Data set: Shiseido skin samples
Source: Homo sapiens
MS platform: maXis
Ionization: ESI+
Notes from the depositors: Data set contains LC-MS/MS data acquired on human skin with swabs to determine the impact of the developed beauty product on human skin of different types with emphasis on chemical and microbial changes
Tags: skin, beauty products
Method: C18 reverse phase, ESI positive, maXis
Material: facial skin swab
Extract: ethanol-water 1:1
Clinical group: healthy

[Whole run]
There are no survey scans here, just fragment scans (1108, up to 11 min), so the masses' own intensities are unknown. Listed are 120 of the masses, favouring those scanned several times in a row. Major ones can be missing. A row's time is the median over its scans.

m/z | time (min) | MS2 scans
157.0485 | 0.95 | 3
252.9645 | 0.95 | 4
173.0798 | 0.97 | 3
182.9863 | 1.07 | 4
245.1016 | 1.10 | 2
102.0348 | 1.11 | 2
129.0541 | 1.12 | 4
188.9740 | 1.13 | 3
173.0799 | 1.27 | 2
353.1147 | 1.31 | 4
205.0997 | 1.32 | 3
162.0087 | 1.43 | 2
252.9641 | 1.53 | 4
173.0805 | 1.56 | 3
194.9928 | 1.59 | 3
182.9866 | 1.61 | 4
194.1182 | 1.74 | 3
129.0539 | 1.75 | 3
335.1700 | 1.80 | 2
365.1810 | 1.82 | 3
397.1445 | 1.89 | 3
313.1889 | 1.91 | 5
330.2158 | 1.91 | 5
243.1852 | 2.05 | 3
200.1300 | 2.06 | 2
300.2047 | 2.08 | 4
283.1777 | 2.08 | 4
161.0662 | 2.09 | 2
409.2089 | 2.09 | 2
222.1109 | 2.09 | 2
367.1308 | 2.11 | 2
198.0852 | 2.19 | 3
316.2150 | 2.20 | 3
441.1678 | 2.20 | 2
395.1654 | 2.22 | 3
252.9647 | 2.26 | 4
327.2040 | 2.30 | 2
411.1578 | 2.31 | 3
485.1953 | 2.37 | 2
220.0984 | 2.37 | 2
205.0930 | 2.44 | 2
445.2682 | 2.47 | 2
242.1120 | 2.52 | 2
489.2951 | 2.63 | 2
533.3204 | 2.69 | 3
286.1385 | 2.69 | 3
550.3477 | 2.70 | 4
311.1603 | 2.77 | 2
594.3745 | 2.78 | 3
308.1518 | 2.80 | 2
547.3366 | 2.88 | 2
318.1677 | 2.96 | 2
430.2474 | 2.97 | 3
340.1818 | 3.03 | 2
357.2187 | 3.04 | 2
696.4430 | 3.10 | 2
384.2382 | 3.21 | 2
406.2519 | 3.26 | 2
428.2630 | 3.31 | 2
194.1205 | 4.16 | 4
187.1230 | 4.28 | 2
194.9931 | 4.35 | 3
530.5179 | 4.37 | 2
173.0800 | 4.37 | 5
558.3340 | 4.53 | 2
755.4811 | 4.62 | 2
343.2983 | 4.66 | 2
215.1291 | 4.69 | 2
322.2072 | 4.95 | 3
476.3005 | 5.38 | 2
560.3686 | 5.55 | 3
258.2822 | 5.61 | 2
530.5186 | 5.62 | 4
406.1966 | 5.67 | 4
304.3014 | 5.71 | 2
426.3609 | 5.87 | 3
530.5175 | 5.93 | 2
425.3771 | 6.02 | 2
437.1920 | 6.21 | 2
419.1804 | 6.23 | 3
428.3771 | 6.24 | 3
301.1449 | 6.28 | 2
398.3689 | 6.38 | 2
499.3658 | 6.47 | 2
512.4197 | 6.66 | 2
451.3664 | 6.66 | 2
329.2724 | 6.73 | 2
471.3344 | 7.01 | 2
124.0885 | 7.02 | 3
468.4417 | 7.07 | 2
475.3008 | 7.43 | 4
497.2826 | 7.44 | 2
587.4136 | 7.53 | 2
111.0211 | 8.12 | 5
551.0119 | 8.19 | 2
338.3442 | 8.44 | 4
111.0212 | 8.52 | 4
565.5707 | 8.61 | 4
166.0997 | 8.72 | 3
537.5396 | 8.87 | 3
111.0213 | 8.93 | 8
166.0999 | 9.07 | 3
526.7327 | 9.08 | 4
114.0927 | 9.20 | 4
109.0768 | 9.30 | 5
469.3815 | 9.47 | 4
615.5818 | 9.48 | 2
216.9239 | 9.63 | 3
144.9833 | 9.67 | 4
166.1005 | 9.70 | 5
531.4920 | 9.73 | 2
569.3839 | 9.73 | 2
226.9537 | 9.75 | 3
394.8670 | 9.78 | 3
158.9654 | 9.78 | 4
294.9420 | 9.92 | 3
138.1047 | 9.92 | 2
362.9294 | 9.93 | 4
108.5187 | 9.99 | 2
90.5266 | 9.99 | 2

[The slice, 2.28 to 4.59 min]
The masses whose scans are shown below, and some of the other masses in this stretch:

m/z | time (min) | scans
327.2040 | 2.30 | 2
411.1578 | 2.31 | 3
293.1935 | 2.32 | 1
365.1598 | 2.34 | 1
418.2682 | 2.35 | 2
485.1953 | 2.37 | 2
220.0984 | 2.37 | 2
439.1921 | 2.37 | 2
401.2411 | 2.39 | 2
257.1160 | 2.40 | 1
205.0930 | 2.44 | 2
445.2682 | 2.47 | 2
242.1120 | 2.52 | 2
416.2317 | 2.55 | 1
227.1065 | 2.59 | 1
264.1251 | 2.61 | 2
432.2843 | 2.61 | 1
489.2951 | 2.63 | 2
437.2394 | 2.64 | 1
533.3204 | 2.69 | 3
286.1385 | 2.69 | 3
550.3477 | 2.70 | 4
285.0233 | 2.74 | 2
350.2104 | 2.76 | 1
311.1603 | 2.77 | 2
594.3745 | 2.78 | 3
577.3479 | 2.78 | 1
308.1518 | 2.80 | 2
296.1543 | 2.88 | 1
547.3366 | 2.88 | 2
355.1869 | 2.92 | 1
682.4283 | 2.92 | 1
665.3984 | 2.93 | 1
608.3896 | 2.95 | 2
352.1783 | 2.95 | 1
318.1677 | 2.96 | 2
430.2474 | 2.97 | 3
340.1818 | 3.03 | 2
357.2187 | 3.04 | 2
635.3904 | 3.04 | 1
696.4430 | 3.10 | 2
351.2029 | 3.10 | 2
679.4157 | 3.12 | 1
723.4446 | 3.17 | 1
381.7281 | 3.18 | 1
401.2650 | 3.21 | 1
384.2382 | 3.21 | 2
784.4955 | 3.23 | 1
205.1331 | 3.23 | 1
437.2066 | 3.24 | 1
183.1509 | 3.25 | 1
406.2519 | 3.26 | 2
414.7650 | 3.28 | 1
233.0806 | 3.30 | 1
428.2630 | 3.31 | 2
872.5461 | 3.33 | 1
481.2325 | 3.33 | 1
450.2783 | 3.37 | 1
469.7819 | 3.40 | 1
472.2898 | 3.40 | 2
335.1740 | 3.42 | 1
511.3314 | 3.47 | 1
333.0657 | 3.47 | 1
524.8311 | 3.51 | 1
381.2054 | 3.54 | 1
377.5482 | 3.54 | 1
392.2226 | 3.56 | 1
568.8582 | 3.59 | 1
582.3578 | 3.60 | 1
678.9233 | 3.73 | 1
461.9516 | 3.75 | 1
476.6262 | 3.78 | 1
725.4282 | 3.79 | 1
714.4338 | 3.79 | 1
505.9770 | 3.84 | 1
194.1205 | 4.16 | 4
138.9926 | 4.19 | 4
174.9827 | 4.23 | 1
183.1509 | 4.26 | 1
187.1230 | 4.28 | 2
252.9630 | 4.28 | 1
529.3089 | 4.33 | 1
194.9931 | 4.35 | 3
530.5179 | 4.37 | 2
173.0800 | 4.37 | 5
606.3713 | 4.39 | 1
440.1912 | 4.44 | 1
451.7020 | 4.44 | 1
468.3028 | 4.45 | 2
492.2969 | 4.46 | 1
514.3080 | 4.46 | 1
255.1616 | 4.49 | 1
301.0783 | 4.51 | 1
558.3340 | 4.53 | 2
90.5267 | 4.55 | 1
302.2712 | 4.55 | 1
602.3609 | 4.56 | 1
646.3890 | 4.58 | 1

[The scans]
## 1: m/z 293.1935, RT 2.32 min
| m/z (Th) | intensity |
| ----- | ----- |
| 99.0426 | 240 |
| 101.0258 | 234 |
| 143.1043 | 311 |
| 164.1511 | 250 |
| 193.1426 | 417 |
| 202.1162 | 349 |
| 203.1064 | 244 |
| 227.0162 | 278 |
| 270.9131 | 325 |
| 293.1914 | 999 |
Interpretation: Mass differences fit C5H7NO3 to 164.1511. No formula scored well. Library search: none.

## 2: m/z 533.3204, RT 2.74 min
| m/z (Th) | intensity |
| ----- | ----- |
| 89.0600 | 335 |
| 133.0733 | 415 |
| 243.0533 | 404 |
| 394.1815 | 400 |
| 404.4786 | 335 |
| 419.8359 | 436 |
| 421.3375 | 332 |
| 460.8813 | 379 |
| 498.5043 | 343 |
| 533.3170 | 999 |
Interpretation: Tentative composition C23H49O13+. A better scan would help confirm this. Some main peaks are unassigned, so the spectrum may be mixed.

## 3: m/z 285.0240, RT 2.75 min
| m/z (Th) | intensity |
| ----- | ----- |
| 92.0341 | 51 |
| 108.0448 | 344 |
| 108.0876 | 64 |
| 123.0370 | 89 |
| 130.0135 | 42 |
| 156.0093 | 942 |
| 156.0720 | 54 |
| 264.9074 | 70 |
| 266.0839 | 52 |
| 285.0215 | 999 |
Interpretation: [M+H]+ of C10H9ClN4O2S: Sulfaclozine, Nc1ccc(S(=O)(=O)Nc2cncc(Cl)n2)cc1, or an isomer much like it. Class: Benzene and substituted derivatives. A better scan would help confirm this.
Possible structures for C10H9ClN4O2S [M+H]+ (probability):
Sulfaclozine, Nc1ccc(S(=O)(=O)Nc2cncc(Cl)n2)cc1 (0.39)
Sulfachloropyridazine, Nc1ccc(S(=O)(=O)Nc2ccc(Cl)nn2)cc1 (0.21)
something else (0.40)

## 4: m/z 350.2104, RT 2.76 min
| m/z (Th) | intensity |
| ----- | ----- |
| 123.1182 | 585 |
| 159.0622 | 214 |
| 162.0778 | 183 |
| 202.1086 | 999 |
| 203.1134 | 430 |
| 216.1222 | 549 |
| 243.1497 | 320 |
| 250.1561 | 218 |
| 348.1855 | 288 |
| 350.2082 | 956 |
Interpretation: Low-mass fragments fit 123.1182 C9H15+. Candidate ion formulas, none certain: C16H33NO5P+, score 0.28. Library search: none.

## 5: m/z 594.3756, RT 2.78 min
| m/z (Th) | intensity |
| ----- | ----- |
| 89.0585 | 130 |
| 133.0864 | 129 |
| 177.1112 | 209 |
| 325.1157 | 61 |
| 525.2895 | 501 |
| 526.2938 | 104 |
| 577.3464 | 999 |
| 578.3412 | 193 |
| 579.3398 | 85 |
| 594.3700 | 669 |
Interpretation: Mass differences fit NH3 to 577.3464. Ion C25H56NO14+, likely [M+NH4]+ of C25H52O14; structure open. Class: Glycerolipids. A better scan would help confirm this.

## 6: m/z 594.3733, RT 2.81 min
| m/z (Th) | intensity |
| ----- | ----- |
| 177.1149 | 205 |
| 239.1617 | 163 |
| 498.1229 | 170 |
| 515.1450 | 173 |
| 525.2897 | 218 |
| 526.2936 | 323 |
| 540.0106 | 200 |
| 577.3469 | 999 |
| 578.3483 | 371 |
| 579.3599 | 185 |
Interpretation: Mass differences fit NH3 to 577.3469. Tentative composition C25H56NO14+. A better scan would help confirm this.

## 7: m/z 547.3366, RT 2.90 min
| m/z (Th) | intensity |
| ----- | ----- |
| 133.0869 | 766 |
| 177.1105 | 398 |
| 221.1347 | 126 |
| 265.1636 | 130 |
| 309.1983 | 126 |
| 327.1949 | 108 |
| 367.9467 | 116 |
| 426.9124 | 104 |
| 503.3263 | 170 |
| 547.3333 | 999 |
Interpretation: Tentatively dodecaethylene glycol, OCCOCCOCCOCCOCCOCCOCCOCCOCCOCCOCCOCCO (C24H50O13, [M+H]+).
Possible structures for C24H50O13 [M+H]+ (probability):
dodecaethylene glycol, OCCOCCOCCOCCOCCOCCOCCOCCOCCOCCOCCOCCO (0.52)
something else (0.48)

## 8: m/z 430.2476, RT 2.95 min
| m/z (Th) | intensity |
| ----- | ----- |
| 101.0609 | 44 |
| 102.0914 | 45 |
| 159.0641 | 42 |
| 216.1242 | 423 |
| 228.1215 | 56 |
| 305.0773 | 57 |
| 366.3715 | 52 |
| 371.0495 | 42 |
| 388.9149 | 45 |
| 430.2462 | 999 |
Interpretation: Likely COC(=O)CCC(=O)OCCN1C(C)(C)CC(OC(=O)CCC(=O)OC)CC1(C)C (C21H35NO8, [M+H]+). A better scan would help confirm this.
Possible structures for C21H35NO8 [M+H]+ (probability):
COC(=O)CCC(=O)OCCN1C(C)(C)CC(OC(=O)CCC(=O)OC)CC1(C)C (0.73)
something else (0.27)

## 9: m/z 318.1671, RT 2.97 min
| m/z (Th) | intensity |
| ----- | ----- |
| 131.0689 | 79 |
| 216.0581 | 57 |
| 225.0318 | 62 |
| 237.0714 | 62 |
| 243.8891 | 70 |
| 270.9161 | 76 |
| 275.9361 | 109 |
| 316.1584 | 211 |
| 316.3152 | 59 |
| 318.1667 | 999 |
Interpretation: Tentative composition C16H25NNaO4+. Another ion of the same compound would help confirm this.

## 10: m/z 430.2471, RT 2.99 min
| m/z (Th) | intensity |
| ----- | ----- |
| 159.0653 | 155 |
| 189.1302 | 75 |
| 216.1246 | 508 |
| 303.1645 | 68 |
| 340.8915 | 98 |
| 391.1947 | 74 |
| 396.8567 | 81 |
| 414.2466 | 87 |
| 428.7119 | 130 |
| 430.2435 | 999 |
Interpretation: Likely COC(=O)CCC(=O)OCCN1C(C)(C)CC(OC(=O)CCC(=O)OC)CC1(C)C (C21H35NO8, [M+H]+). A better scan would help confirm this.
Possible structures for C21H35NO8 [M+H]+ (probability):
COC(=O)CCC(=O)OCCN1C(C)(C)CC(OC(=O)CCC(=O)OC)CC1(C)C (0.73)
something else (0.27)

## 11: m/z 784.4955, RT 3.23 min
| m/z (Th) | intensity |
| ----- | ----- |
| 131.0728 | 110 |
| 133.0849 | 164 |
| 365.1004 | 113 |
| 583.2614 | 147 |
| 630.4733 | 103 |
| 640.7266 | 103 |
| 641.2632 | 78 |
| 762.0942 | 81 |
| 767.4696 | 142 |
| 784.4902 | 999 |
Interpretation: Mass differences fit NH3 to 767.4696. Tentative composition C34H74NO18+. A better scan would help confirm this.

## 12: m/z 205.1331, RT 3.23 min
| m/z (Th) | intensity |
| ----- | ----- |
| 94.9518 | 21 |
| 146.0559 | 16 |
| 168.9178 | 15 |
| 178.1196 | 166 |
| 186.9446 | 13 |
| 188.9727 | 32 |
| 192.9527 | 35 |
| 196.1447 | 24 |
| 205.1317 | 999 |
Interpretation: Ion formula C10H18N2NaO+; adduct and structure open. A better scan would help confirm this.

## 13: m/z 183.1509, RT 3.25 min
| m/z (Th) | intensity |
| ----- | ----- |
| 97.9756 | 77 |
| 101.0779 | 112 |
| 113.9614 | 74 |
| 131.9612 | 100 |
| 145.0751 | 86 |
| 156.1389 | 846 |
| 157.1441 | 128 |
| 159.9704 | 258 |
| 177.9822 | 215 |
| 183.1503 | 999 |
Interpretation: Mass differences fit HCN to 156.1389. Ion formula C10H19N2O+; adduct and structure open. A better scan would help confirm this.

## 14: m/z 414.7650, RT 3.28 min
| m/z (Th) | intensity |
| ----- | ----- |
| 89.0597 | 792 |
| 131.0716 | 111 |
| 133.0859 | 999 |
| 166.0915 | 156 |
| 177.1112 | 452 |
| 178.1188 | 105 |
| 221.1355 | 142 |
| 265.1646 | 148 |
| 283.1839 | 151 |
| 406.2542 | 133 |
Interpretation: Low-mass fragments fit 89.0597 C4H9O2+. Often a marker: 89.0597 (polyethylene glycol unit); isomers are possible. No formula scored well. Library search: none.

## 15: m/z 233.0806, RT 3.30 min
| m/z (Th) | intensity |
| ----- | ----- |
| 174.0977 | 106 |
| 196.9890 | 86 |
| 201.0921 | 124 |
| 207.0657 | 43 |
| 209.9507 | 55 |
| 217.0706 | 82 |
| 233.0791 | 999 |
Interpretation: Tentative composition C11H14NaO4+. Another ion of the same compound would help confirm this.

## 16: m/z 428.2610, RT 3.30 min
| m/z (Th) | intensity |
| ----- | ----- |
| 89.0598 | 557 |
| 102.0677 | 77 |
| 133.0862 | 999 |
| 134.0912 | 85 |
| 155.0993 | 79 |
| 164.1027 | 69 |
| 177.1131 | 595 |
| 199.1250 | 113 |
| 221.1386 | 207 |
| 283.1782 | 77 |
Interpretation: Low-mass fragments fit 89.0598 C4H9O2+. Often a marker: 89.0598 (polyethylene glycol unit); isomers are possible. No formula scored well. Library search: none.

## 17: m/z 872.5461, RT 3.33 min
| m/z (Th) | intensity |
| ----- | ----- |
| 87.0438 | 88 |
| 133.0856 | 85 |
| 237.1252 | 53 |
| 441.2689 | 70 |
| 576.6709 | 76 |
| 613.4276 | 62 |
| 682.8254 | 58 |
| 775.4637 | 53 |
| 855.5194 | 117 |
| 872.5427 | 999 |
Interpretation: Mass differences fit NH3 to 855.5194. Tentative composition C38H82NO20+. A better scan would help confirm this.

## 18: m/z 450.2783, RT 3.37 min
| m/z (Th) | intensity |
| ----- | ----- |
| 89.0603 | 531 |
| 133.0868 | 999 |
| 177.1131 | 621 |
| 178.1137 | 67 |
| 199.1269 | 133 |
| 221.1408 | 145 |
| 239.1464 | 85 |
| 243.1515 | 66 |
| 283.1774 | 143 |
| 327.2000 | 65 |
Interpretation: Low-mass fragments fit 89.0603 C4H9O2+. Often a marker: 89.0603 (polyethylene glycol unit); isomers are possible. No formula scored well. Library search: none.

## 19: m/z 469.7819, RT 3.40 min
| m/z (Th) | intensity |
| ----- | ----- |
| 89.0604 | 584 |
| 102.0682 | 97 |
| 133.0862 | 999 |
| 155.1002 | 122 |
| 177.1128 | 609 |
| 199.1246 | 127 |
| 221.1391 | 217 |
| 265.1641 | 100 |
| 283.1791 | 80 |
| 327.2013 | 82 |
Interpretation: Low-mass fragments fit 89.0604 C4H9O2+. Often a marker: 89.0604 (polyethylene glycol unit); isomers are possible. No formula scored well. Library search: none.

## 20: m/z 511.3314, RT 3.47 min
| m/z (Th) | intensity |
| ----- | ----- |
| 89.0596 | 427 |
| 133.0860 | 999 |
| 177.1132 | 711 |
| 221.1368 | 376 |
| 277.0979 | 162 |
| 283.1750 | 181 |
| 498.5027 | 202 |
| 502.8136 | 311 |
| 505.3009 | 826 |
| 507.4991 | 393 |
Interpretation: Low-mass fragments fit 89.0596 C4H9O2+. Often a marker: 89.0596 (polyethylene glycol unit); isomers are possible. No formula scored well. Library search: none.

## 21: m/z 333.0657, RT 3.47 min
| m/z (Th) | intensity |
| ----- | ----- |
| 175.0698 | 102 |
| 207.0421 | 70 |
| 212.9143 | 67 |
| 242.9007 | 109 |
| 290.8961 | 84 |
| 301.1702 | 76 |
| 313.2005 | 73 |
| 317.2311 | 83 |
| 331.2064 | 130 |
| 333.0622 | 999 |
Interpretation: Tentative composition C12H14N4NaO4S+. Another ion of the same compound would help confirm this.

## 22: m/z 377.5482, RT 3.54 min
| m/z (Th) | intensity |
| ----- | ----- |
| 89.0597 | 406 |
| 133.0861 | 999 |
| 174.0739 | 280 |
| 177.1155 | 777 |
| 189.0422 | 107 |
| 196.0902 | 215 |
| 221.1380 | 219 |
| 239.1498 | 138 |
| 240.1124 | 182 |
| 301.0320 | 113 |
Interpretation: Low-mass fragments fit 89.0597 C4H9O2+. Often a marker: 89.0597 (polyethylene glycol unit); isomers are possible. No formula scored well. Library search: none.

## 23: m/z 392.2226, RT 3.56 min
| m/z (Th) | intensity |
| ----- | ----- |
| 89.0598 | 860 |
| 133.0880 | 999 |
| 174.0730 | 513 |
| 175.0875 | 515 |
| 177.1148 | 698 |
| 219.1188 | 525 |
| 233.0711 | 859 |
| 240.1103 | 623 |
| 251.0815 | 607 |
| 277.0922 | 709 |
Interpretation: Low-mass fragments fit 89.0598 C4H9O2+. Often a marker: 89.0598 (polyethylene glycol unit); isomers are possible. No formula scored well. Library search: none.

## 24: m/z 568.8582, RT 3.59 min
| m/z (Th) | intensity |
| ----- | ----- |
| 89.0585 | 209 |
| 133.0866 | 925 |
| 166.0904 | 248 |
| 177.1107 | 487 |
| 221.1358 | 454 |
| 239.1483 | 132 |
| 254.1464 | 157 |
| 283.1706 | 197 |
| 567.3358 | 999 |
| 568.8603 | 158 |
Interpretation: Low-mass fragments fit 89.0585 C4H9O2+. Often a marker: 89.0585 (polyethylene glycol unit); isomers are possible. No formula scored well. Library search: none.

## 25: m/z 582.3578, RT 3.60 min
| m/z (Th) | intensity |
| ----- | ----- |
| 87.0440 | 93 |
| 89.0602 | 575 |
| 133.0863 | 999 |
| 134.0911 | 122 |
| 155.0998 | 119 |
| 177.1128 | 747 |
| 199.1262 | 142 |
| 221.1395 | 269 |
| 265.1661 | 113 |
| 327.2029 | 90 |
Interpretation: Low-mass fragments fit 89.0602 C4H9O2+, 87.0440 C4H7O2+. Often a marker: 89.0602 (polyethylene glycol unit); isomers are possible. No formula scored well. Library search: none.

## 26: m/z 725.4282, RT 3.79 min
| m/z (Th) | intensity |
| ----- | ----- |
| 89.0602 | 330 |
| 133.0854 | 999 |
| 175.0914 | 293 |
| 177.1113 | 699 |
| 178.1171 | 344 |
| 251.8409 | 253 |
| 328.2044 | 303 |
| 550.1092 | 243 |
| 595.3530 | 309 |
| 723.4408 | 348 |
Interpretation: Low-mass fragments fit 89.0602 C4H9O2+. Often a marker: 89.0602 (polyethylene glycol unit); isomers are possible. No formula scored well. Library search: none.

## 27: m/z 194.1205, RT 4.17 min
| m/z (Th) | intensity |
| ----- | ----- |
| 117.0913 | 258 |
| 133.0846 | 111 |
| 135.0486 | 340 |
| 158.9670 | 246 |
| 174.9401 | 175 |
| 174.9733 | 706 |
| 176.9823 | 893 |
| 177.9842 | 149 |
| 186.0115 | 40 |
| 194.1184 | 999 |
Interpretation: Likely inorganic or metal-containing ion.

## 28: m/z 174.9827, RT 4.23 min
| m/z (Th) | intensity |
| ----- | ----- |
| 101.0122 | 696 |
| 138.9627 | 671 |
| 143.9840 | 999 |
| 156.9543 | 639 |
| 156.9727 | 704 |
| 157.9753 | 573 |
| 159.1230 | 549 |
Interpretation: Likely inorganic or metal-containing ion. A better scan would help confirm this.

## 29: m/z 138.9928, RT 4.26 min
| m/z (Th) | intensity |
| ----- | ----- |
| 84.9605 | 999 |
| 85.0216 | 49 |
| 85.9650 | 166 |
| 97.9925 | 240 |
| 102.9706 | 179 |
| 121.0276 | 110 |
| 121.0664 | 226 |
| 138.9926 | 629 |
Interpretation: Likely inorganic or metal-containing ion.

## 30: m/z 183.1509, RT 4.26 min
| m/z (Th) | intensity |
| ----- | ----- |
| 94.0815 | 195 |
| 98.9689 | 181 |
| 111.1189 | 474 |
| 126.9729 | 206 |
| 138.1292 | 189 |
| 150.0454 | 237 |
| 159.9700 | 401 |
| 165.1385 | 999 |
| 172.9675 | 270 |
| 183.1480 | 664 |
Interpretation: Mass differences fit CH3NO to 138.1292. Tentative composition C10H19N2O+. A better scan would help confirm this.

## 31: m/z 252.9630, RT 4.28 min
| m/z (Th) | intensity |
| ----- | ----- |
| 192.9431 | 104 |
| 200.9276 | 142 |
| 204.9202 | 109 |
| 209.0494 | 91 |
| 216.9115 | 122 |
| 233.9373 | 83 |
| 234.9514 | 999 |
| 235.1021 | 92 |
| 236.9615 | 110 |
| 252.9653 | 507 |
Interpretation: Likely inorganic or metal-containing ion. A better scan would help confirm this.

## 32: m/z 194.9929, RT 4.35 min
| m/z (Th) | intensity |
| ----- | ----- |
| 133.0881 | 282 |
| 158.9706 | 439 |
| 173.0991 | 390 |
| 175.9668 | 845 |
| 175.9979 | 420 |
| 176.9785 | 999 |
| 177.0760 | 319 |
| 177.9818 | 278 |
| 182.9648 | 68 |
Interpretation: Likely inorganic or metal-containing ion. A better scan would help confirm this.

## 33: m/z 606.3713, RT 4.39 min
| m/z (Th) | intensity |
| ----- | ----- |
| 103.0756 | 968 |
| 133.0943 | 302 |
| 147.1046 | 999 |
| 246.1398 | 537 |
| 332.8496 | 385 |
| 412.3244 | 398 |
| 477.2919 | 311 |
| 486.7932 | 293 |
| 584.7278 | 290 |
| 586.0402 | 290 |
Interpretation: Tentative composition C26H56NO14+.

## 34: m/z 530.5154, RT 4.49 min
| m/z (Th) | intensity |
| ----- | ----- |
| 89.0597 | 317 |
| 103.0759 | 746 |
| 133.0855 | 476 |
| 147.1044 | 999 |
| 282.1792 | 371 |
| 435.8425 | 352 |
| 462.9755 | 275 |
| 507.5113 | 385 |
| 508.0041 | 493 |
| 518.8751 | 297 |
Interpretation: Tentative composition C32H68NO4+. Some main peaks are unassigned, so the spectrum may be mixed.

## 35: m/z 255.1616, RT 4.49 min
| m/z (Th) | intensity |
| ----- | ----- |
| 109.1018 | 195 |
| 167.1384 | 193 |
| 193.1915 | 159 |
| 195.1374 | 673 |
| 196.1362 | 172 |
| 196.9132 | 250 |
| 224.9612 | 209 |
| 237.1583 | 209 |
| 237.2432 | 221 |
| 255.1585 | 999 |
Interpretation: Mass differences fit C6H10O4 to 109.1018. Tentative composition C14H23O4+. A better scan would help confirm this.

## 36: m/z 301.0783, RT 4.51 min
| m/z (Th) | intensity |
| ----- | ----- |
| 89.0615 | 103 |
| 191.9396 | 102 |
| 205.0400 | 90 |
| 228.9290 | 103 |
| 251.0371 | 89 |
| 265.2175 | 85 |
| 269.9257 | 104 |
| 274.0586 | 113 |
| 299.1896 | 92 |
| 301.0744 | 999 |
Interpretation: Tentative composition C18H15NaOP+. Another ion of the same compound would help confirm this.

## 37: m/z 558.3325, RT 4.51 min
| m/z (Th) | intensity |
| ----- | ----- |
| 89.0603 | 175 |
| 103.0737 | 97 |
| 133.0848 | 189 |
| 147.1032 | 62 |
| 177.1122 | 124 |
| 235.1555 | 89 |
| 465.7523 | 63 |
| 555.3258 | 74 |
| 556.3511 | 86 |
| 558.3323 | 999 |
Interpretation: Low-mass fragments fit 89.0603 C4H9O2+. Often a marker: 89.0603 (polyethylene glycol unit); isomers are possible. No formula scored well. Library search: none.

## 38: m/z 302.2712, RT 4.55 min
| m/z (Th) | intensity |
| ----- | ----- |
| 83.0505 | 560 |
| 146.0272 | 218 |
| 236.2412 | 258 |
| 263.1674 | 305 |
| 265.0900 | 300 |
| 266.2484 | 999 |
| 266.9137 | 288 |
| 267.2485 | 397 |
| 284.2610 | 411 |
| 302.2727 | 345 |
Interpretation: Mass differences fit H2O to 284.2610, 2 H2O to 266.2484. Tentative composition C17H36NO3+. A better scan would help confirm this.

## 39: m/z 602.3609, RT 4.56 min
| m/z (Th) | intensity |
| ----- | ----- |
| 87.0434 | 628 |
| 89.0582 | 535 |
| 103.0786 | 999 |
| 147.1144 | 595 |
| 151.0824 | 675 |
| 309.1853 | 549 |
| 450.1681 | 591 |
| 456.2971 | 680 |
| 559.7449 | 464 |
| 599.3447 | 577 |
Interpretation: Low-mass fragments fit 89.0582 C4H9O2+, 87.0434 C4H7O2+. Often a marker: 89.0582 (polyethylene glycol unit); isomers are possible. No formula scored well. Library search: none.

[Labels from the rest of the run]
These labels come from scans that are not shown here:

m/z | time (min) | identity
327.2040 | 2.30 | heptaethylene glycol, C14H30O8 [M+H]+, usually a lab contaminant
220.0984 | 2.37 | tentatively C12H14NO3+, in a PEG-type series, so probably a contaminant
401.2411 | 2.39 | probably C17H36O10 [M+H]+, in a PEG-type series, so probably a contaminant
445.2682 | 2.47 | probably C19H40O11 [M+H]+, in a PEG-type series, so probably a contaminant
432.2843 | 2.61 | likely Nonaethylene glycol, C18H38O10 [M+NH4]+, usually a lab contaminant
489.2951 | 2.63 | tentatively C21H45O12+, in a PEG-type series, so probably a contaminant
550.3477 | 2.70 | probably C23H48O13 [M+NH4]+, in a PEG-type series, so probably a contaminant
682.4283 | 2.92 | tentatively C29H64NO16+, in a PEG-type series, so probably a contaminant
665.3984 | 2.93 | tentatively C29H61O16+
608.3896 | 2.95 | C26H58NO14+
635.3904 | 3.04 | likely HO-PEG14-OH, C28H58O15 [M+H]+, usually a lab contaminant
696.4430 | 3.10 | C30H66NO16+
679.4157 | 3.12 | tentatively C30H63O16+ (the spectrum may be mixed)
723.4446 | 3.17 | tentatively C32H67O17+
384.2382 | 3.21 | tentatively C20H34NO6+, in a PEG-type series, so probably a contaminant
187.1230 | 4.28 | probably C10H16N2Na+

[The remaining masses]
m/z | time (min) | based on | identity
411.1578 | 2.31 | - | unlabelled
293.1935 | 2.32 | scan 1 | unlabelled
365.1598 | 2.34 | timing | probably [M+K]+ of the molecule that gives 327.2040 (heptaethylene glycol), usually a lab contaminant
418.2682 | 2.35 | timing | probably [M+NH4]+ of the molecule that gives 401.2411 (C17H36O10), in a PEG-type series, so probably a contaminant
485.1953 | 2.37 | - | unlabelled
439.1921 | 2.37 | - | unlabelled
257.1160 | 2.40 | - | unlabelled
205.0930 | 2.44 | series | probably an ethoxylated polymer, in a series 44.026 Da apart in neutral mass
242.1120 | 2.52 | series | probably an ethoxylated polymer, in a series 44.026 Da apart in neutral mass
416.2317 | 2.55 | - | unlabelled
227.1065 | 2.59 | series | probably an ethoxylated polymer, in a series 44.026 Da apart in neutral mass
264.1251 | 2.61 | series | probably an ethoxylated polymer, in a series 44.026 Da apart in neutral mass
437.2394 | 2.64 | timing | probably [M+Na]+ of the molecule that gives 432.2843 (likely Nonaethylene glycol), usually a lab contaminant
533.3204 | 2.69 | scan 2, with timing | probably [M+H]+ of the molecule that gives 550.3477 (C23H48O13), in a PEG-type series, so probably a contaminant
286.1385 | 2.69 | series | probably an ethoxylated polymer, in a series 44.026 Da apart in neutral mass
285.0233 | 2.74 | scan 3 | likely Sulfaclozine or an isomer, C10H9ClN4O2S [M+H]+, often an added standard
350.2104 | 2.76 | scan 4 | unlabelled
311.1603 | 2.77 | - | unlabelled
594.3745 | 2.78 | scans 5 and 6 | probably C25H52O14 [M+NH4]+, in a PEG-type series, so probably a contaminant
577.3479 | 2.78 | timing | probably [M+H]+ of the molecule that gives 594.3745 (C25H52O14), in a PEG-type series, so probably a contaminant
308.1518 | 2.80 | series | probably an ethoxylated polymer, in a series 44.026 Da apart in neutral mass
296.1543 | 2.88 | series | probably an ethoxylated polymer, in a series 44.026 Da apart in neutral mass
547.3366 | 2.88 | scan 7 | tentatively dodecaethylene glycol, C24H50O13 [M+H]+, usually a lab contaminant
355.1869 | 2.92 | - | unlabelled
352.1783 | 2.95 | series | probably an ethoxylated polymer, in a series 44.026 Da apart in neutral mass
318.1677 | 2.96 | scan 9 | tentatively C16H25NNaO4+, in a PEG-type series, so probably a contaminant
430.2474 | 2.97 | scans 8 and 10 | likely COC(=O)CCC(=O)OCCN1C(C)(C)CC(OC(=O)CCC(=O)OC)CC1(C)C, C21H35NO8 [M+H]+, usually a lab contaminant
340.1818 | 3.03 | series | probably an ethoxylated polymer, in a series 44.026 Da apart in neutral mass
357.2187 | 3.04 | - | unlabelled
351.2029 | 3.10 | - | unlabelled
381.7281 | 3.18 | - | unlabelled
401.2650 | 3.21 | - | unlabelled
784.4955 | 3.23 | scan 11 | tentatively C34H74NO18+
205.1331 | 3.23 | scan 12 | probably C10H18N2NaO+
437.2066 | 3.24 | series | probably an ethoxylated polymer, in a series 44.026 Da apart in neutral mass
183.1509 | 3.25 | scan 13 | probably C10H19N2O+
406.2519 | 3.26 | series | probably an ethoxylated polymer, in a series 44.026 Da apart in neutral mass
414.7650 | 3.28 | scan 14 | unlabelled
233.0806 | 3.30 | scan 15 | tentatively C11H14NaO4+
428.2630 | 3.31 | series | probably an ethoxylated polymer, in a series 44.026 Da apart in neutral mass
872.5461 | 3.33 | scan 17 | tentatively C38H82NO20+
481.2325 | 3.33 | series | probably an ethoxylated polymer, in a series 44.026 Da apart in neutral mass
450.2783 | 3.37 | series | probably an ethoxylated polymer, in a series 44.026 Da apart in neutral mass
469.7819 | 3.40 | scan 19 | unlabelled
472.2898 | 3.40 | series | probably an ethoxylated polymer, in a series 44.026 Da apart in neutral mass
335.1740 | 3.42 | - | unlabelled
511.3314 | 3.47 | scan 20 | unlabelled
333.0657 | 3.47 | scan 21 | tentatively C12H14N4NaO4S+
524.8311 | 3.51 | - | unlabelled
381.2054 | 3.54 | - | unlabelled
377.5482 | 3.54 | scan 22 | unlabelled
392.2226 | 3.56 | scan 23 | unlabelled
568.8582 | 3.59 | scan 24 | unlabelled
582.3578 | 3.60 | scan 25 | unlabelled
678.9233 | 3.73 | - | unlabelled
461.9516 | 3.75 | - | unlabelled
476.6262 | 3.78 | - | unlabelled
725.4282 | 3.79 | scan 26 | unlabelled
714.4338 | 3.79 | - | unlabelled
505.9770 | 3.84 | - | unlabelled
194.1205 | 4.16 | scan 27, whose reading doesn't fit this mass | unlabelled
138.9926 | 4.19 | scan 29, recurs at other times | probably an inorganic or metal-containing ion (perhaps background, or a peak's tail)
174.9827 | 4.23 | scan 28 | probably an inorganic or metal-containing ion
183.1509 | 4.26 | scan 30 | tentatively C10H19N2O+
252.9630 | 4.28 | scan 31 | probably an inorganic or metal-containing ion
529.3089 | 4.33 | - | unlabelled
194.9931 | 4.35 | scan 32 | probably an inorganic or metal-containing ion
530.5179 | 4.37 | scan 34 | tentatively C32H68NO4+ (the spectrum may be mixed)
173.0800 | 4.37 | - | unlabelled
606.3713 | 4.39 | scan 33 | tentatively C26H56NO14+
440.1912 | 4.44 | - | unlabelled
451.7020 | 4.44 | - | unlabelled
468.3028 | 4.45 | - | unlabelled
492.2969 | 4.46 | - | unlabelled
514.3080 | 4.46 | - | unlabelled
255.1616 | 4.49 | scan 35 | tentatively C14H23O4+
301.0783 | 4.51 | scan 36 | tentatively C18H15NaOP+
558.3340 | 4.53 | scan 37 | unlabelled
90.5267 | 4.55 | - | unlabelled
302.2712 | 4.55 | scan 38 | tentatively C17H36NO3+
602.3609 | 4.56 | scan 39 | unlabelled
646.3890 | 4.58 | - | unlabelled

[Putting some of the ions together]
- At 2.30 min, 2 masses probably come from one molecule, heptaethylene glycol (C14H30O8), usually a lab contaminant: 327.2040 [M+H]+ and 365.1598 [M+K]+.
- At 2.39 min, 2 masses probably come from one molecule, C17H36O10, in a PEG-type series, so probably a contaminant: 401.2411 [M+H]+ and 418.2682 [M+NH4]+.
- At 2.61 min, 2 masses probably come from one molecule, likely Nonaethylene glycol (C18H38O10), usually a lab contaminant: 432.2843 [M+NH4]+ and 437.2394 [M+Na]+.
- At 2.70 min, 2 masses probably come from one molecule, C23H48O13, in a PEG-type series, so probably a contaminant: 550.3477 [M+NH4]+ and 533.3204 [M+H]+.
- At 2.78 min, 2 masses probably come from one molecule, C25H52O14, in a PEG-type series, so probably a contaminant: 594.3745 [M+NH4]+ and 577.3479 [M+H]+.